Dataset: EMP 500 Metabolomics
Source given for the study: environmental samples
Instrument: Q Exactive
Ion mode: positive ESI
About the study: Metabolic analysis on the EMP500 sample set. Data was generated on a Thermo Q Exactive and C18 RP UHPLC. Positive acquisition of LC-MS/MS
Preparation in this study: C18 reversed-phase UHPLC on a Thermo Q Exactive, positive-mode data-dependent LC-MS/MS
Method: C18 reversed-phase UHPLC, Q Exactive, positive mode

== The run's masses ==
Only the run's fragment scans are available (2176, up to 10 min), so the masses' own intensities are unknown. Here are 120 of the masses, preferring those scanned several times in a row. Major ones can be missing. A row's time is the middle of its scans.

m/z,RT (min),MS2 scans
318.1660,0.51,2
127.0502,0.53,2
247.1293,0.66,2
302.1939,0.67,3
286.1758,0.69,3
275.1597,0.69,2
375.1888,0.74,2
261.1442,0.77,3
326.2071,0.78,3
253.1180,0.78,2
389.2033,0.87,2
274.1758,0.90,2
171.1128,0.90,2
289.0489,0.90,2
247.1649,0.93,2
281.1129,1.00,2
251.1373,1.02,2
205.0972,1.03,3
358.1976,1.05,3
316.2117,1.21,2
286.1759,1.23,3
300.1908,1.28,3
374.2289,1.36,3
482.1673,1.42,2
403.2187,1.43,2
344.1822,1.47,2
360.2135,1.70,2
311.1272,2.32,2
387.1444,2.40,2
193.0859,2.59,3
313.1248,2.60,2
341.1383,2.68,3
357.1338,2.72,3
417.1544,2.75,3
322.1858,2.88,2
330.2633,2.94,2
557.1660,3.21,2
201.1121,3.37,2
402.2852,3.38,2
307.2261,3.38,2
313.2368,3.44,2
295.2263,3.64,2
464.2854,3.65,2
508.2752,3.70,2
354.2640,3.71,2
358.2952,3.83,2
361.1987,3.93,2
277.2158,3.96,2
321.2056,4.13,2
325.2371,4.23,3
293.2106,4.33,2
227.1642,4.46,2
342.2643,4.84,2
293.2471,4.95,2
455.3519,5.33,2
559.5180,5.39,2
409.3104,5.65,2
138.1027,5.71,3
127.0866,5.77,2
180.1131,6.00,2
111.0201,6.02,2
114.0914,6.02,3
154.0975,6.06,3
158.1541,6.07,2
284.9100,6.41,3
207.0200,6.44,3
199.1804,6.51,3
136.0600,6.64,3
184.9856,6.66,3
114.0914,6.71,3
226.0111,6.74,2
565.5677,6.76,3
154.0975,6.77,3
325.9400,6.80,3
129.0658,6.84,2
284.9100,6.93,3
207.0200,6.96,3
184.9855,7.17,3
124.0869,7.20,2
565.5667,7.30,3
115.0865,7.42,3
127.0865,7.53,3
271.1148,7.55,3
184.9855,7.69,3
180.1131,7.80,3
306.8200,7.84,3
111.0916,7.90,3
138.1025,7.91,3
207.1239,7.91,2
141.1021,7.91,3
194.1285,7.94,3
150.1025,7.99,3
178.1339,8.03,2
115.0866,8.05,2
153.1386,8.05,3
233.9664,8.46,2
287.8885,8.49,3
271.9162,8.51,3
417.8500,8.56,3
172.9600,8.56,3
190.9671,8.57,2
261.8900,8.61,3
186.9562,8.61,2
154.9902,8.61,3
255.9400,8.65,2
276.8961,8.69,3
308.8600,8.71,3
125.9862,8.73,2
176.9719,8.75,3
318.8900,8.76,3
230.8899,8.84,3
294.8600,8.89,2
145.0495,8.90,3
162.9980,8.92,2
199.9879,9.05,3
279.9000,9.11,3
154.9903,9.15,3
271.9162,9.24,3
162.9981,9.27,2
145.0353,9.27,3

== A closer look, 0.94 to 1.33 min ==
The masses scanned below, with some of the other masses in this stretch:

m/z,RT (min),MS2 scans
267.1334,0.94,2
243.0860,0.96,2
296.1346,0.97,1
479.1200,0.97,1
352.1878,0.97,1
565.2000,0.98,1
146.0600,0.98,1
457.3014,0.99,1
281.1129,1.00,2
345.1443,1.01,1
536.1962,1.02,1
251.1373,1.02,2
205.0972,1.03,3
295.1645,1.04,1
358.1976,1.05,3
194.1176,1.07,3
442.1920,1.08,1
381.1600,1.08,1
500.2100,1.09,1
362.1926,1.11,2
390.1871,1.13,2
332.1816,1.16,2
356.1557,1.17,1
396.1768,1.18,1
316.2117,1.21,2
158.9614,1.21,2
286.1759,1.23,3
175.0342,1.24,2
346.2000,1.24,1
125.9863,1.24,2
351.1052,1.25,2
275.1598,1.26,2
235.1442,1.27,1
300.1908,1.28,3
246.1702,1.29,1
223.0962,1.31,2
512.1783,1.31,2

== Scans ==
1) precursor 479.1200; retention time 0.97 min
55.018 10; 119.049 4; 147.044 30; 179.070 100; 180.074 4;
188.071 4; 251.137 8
Low-mass fragments fit 55.018 C3H3O+. Candidate ion formulas, none certain: C23H19N4O8+, score 0.09. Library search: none.

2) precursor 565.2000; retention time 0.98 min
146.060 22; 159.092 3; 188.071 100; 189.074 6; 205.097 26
Candidate ion formulas, none certain: C30H33N2O7S+, score 0.13. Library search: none.

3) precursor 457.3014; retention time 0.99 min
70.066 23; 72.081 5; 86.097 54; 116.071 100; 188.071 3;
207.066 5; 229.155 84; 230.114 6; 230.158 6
Composition C22H41N4O6+; not identified further.
Annotated peaks: 70.066 = C4H8N+ | 72.081 = C4H10N+ | 86.097 = C5H12N+ | 116.071 = C5H10NO2+ | 229.155 = C11H21N2O3+ | 230.114 = C9H16N3O4+

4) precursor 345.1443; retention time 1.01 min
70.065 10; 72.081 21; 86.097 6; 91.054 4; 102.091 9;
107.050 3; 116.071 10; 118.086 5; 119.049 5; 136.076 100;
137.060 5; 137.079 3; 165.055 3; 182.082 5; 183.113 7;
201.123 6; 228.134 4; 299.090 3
C18H20N2O5, [M+H]+: Tyr-Tyr or an isomer (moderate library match). NC(Cc1ccc(O)cc1)C(=O)NC(Cc1ccc(O)cc1)C(=O)O.
Annotated peaks: 86.097 = C5H12N+ | 91.054 = C7H7+ | 102.091 = C5H12NO+ | 107.050 = C7H7O+ | 116.071 = C5H10NO2+ | 118.086 = C5H12NO2+ | 119.049 = C8H7O+ | 136.076 = C8H10NO+ | 165.055 = C9H9O3+ | 182.082 = C9H12NO3+

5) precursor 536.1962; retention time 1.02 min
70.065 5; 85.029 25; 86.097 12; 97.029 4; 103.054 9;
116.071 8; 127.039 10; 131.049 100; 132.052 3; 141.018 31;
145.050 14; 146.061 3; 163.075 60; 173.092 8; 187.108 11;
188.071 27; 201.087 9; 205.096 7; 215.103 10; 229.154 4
Best ion formula, uncertain: C22H34NO14+.
Annotated peaks: 85.029 = C4H5O2+ | 97.029 = C5H5O2+ | 103.054 = C8H7+ | 127.039 = C6H7O3+ | 131.049 = C9H7O+ | 141.018 = C6H5O4+ | 145.050 = C6H9O4+ | 163.075 = C10H11O2+ | 188.071 = C11H10NO2+

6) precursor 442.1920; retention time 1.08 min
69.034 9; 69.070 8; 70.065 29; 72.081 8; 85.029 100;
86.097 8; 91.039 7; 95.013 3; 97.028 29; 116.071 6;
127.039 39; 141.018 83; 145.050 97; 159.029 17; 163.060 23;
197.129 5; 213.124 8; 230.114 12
Composition C17H32NO12+; not identified further.
Annotated peaks: 69.034 = C4H5O+ | 69.070 = C5H9+ | 85.029 = C4H5O2+ | 91.039 = C3H7O3+ | 97.028 = C5H5O2+ | 127.039 = C6H7O3+ | 141.018 = C6H5O4+ | 145.050 = C6H9O4+ | 159.029 = C6H7O5+ | 163.060 = C6H11O5+

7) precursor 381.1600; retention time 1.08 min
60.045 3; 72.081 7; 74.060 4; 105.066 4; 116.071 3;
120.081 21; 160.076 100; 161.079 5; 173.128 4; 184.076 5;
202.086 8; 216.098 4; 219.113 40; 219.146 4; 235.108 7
Low-mass fragments fit 120.081 C8H10N+, 72.081 C4H10N+. Often a marker: 120.081 (phenylalanine immonium); isomers are possible. Formula: undetermined. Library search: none.

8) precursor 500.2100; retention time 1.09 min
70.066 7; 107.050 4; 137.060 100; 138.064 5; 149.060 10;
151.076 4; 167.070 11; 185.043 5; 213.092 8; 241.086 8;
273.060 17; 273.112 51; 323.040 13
Likely formula C23H30O11 ([M+NH4]+, ion C23H34NO11+).
Annotated peaks: 107.050 = C7H7O+ | 137.060 = C8H9O2+ | 149.060 = C9H9O2+ | 167.070 = C9H11O3+ | 213.092 = C14H13O2+ | 241.086 = C15H13O3+ | 273.060 = C11H13O8+ | 273.112 = C16H17O4+

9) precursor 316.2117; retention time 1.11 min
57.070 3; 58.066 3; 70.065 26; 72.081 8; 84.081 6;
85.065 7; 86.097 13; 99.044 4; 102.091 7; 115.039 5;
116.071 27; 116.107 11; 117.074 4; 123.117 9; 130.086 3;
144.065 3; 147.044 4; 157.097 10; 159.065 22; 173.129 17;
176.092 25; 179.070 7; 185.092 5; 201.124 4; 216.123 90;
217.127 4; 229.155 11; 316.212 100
[M+H]+ of C16H29NO5; best candidate, uncertain: COC(=O)CCC(=O)OCCN1C(C)(C)CC(O)CC1(C)C.
Annotated peaks: 70.065 = C4H8N+ | 72.081 = C4H10N+ | 84.081 = C5H10N+ | 85.065 = C5H9O+ | 86.097 = C5H12N+ | 99.044 = C5H7O2+ | 102.091 = C5H12NO+ | 115.039 = C5H7O3+ | 116.071 = C5H10NO2+ | 116.107 = C6H14NO+ | 123.117 = C9H15+ | 147.044 = C9H7O2+ | 159.065 = C7H11O4+ | 176.092 = C7H14NO4+ | 216.123 = C10H18NO4+ | 316.212 = precursor
Candidates for C16H29NO5 [M+H]+, with the chance of each: COC(=O)CCC(=O)OCCN1C(C)(C)CC(O)CC1(C)C 52% | C=C(CC(=O)OC)OOCCN1C(C)(C)CC(O)CC1(C)C 4% | not listed 44%

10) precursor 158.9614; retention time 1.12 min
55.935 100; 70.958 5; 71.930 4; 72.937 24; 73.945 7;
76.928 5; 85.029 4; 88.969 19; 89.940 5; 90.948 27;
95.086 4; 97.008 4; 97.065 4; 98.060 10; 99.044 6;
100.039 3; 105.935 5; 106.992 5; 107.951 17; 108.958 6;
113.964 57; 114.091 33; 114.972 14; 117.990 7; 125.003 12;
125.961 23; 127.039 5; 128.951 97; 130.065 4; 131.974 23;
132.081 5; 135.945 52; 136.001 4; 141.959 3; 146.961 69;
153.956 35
Reads as salt cluster ion.

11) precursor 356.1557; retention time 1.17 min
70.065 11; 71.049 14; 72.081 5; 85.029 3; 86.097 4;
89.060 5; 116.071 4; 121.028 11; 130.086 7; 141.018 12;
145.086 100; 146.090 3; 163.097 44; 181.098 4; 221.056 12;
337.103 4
Likely formula C13H22O10 ([M+NH4]+, ion C13H26NO10+).
Annotated peaks: 71.049 = C4H7O+ | 89.060 = C4H9O2+ | 121.028 = C7H5O2+ | 141.018 = C6H5O4+ | 145.086 = C7H13O3+ | 163.097 = C7H15O4+

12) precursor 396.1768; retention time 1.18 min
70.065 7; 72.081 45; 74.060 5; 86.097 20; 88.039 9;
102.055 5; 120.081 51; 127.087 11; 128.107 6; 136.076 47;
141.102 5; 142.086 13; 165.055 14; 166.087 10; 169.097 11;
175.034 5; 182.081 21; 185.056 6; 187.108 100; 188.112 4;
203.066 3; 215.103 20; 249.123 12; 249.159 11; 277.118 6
[M+H]+ of C18H25N3O7; a weak lead is Asp-Val-Tyr, CC(C)C(NC(=O)C(N)CC(=O)O)C(=O)NC(Cc1ccc(O)cc1)C(=O)O or something close to it.
Annotated peaks: 70.065 = C4H8N+ | 72.081 = C4H10N+ | 74.060 = C3H8NO+ | 86.097 = C5H12N+ | 88.039 = C3H6NO2+ | 102.055 = C4H8NO2+ | 120.081 = C8H10N+ | 127.087 = C6H11N2O+ | 128.107 = C7H14NO+ | 136.076 = C8H10NO+ | 141.102 = C7H13N2O+ | 142.086 = C7H12NO2+ | 165.055 = C9H9O3+ | 166.087 = C9H12NO2+ | 169.097 = C8H13N2O2+ | 175.034 = C5H7N2O5+ | 182.081 = C9H12NO3+ | 185.056 = C7H9N2O4+ | 187.108 = C8H15N2O3+ | 215.103 = C9H15N2O4+ | 249.123 = C13H17N2O3+ | 249.159 = C14H21N2O2+ | 277.118 = C14H17N2O4+

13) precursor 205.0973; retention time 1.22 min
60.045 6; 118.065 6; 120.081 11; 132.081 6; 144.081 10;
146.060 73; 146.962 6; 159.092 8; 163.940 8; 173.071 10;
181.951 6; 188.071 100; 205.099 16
C11H12N2O2, [M+H]+: Tryptophan or an isomer (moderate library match). NC(Cc1c[nH]c2ccccc12)C(=O)O Ambiguous: O=C(O)CNCc1c[nH]c2ccccc12 fits too.
Annotated peaks: 118.065 = C8H8N+ loss of C3H5NO2 | 132.081 = C9H10N+ loss of C2H3NO2 | 144.081 = C10H10N+ loss of CH3NO2 | 146.060 = C9H8NO+ loss of C2H5NO | 159.092 = C10H11N2+ loss of CH2O2 | 188.071 = C11H10NO2+ loss of NH3 | 205.099 = precursor

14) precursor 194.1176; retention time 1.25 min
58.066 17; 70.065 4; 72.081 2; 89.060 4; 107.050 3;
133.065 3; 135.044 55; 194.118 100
Likely formula C11H16NO2 ([M]+, ion C11H16NO2+).
Annotated peaks: 58.066 = C3H8N+ | 70.065 = C4H8N+ | 107.050 = C7H7O+ loss of C4H9NO | 133.065 = C9H9O+ loss of C2H7NO | 135.044 = C8H7O2+ loss of C3H9N | 194.118 = precursor
Candidates for C11H16NO2 [M]+, with the chance of each: (4-carboxyphenyl)methyl-trimethylazanium, C[N+](C)(C)Cc1ccc(C(=O)O)cc1 57% | (3-carboxyphenyl)methyl-trimethylazanium, C[N+](C)(C)Cc1cccc(C(=O)O)c1 6% | not listed 37%

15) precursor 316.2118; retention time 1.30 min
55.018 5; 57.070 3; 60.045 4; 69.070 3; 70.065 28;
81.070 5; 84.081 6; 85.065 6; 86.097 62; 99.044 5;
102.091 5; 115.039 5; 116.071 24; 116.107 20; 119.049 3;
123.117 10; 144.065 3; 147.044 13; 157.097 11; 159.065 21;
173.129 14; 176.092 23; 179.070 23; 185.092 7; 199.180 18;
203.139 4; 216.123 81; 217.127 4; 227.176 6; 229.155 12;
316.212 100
[M+H]+ of C16H29NO5; best candidate, uncertain: COC(=O)CCC(=O)OCCN1C(C)(C)CC(O)CC1(C)C.
Annotated peaks: 55.018 = C3H3O+ | 60.045 = C2H6NO+ | 70.065 = C4H8N+ | 81.070 = C6H9+ | 84.081 = C5H10N+ | 85.065 = C5H9O+ | 86.097 = C5H12N+ | 99.044 = C5H7O2+ | 102.091 = C5H12NO+ | 115.039 = C5H7O3+ | 116.071 = C5H10NO2+ | 116.107 = C6H14NO+ | 119.049 = C8H7O+ | 123.117 = C9H15+ | 147.044 = C9H7O2+ | 159.065 = C7H11O4+ | 176.092 = C7H14NO4+ | 216.123 = C10H18NO4+ | 316.212 = precursor
Candidates for C16H29NO5 [M+H]+, with the chance of each: COC(=O)CCC(=O)OCCN1C(C)(C)CC(O)CC1(C)C 54% | C=C(CC(=O)OC)OOCCN1C(C)(C)CC(O)CC1(C)C 4% | not listed 42%

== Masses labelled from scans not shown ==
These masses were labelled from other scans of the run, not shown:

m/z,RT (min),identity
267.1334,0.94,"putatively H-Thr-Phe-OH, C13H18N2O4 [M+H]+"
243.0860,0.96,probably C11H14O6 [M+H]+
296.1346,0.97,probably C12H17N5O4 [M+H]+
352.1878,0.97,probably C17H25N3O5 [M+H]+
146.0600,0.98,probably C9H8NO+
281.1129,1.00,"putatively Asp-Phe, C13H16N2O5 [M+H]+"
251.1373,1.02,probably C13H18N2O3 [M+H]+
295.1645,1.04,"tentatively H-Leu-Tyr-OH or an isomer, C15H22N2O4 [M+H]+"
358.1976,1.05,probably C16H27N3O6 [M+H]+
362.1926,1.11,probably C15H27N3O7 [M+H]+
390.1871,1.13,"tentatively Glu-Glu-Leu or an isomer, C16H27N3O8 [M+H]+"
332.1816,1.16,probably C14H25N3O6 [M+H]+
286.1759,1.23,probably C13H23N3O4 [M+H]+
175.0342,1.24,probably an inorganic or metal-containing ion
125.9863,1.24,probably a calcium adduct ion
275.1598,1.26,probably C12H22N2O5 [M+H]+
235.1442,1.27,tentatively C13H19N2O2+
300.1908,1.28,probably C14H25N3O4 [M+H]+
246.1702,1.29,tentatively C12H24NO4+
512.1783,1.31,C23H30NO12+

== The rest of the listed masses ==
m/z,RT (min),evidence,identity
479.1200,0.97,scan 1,unlabelled
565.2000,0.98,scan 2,unlabelled
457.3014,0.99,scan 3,C22H41N4O6+
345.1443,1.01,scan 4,"tentatively Tyr-Tyr or an isomer, C18H20N2O5 [M+H]+"
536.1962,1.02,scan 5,tentatively C22H34NO14+
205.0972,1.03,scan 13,"tentatively Tryptophan or an isomer, C11H12N2O2 [M+H]+"
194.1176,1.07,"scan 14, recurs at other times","probably C11H16NO2 [M]+ (perhaps background, or a peak's tail)"
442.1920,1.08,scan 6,C17H32NO12+
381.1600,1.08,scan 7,unlabelled
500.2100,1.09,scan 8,probably C23H30O11 [M+NH4]+
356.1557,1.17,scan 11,probably C13H22O10 [M+NH4]+
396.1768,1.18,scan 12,"tentatively Asp-Val-Tyr or an isomer, C18H25N3O7 [M+H]+"
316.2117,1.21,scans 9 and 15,"tentatively COC(=O)CCC(=O)OCCN1C(C)(C)CC(O)CC1(C)C, C16H29NO5 [M+H]+, usually a lab contaminant"
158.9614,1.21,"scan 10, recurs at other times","probably a salt cluster ion (perhaps background, or a peak's tail)"
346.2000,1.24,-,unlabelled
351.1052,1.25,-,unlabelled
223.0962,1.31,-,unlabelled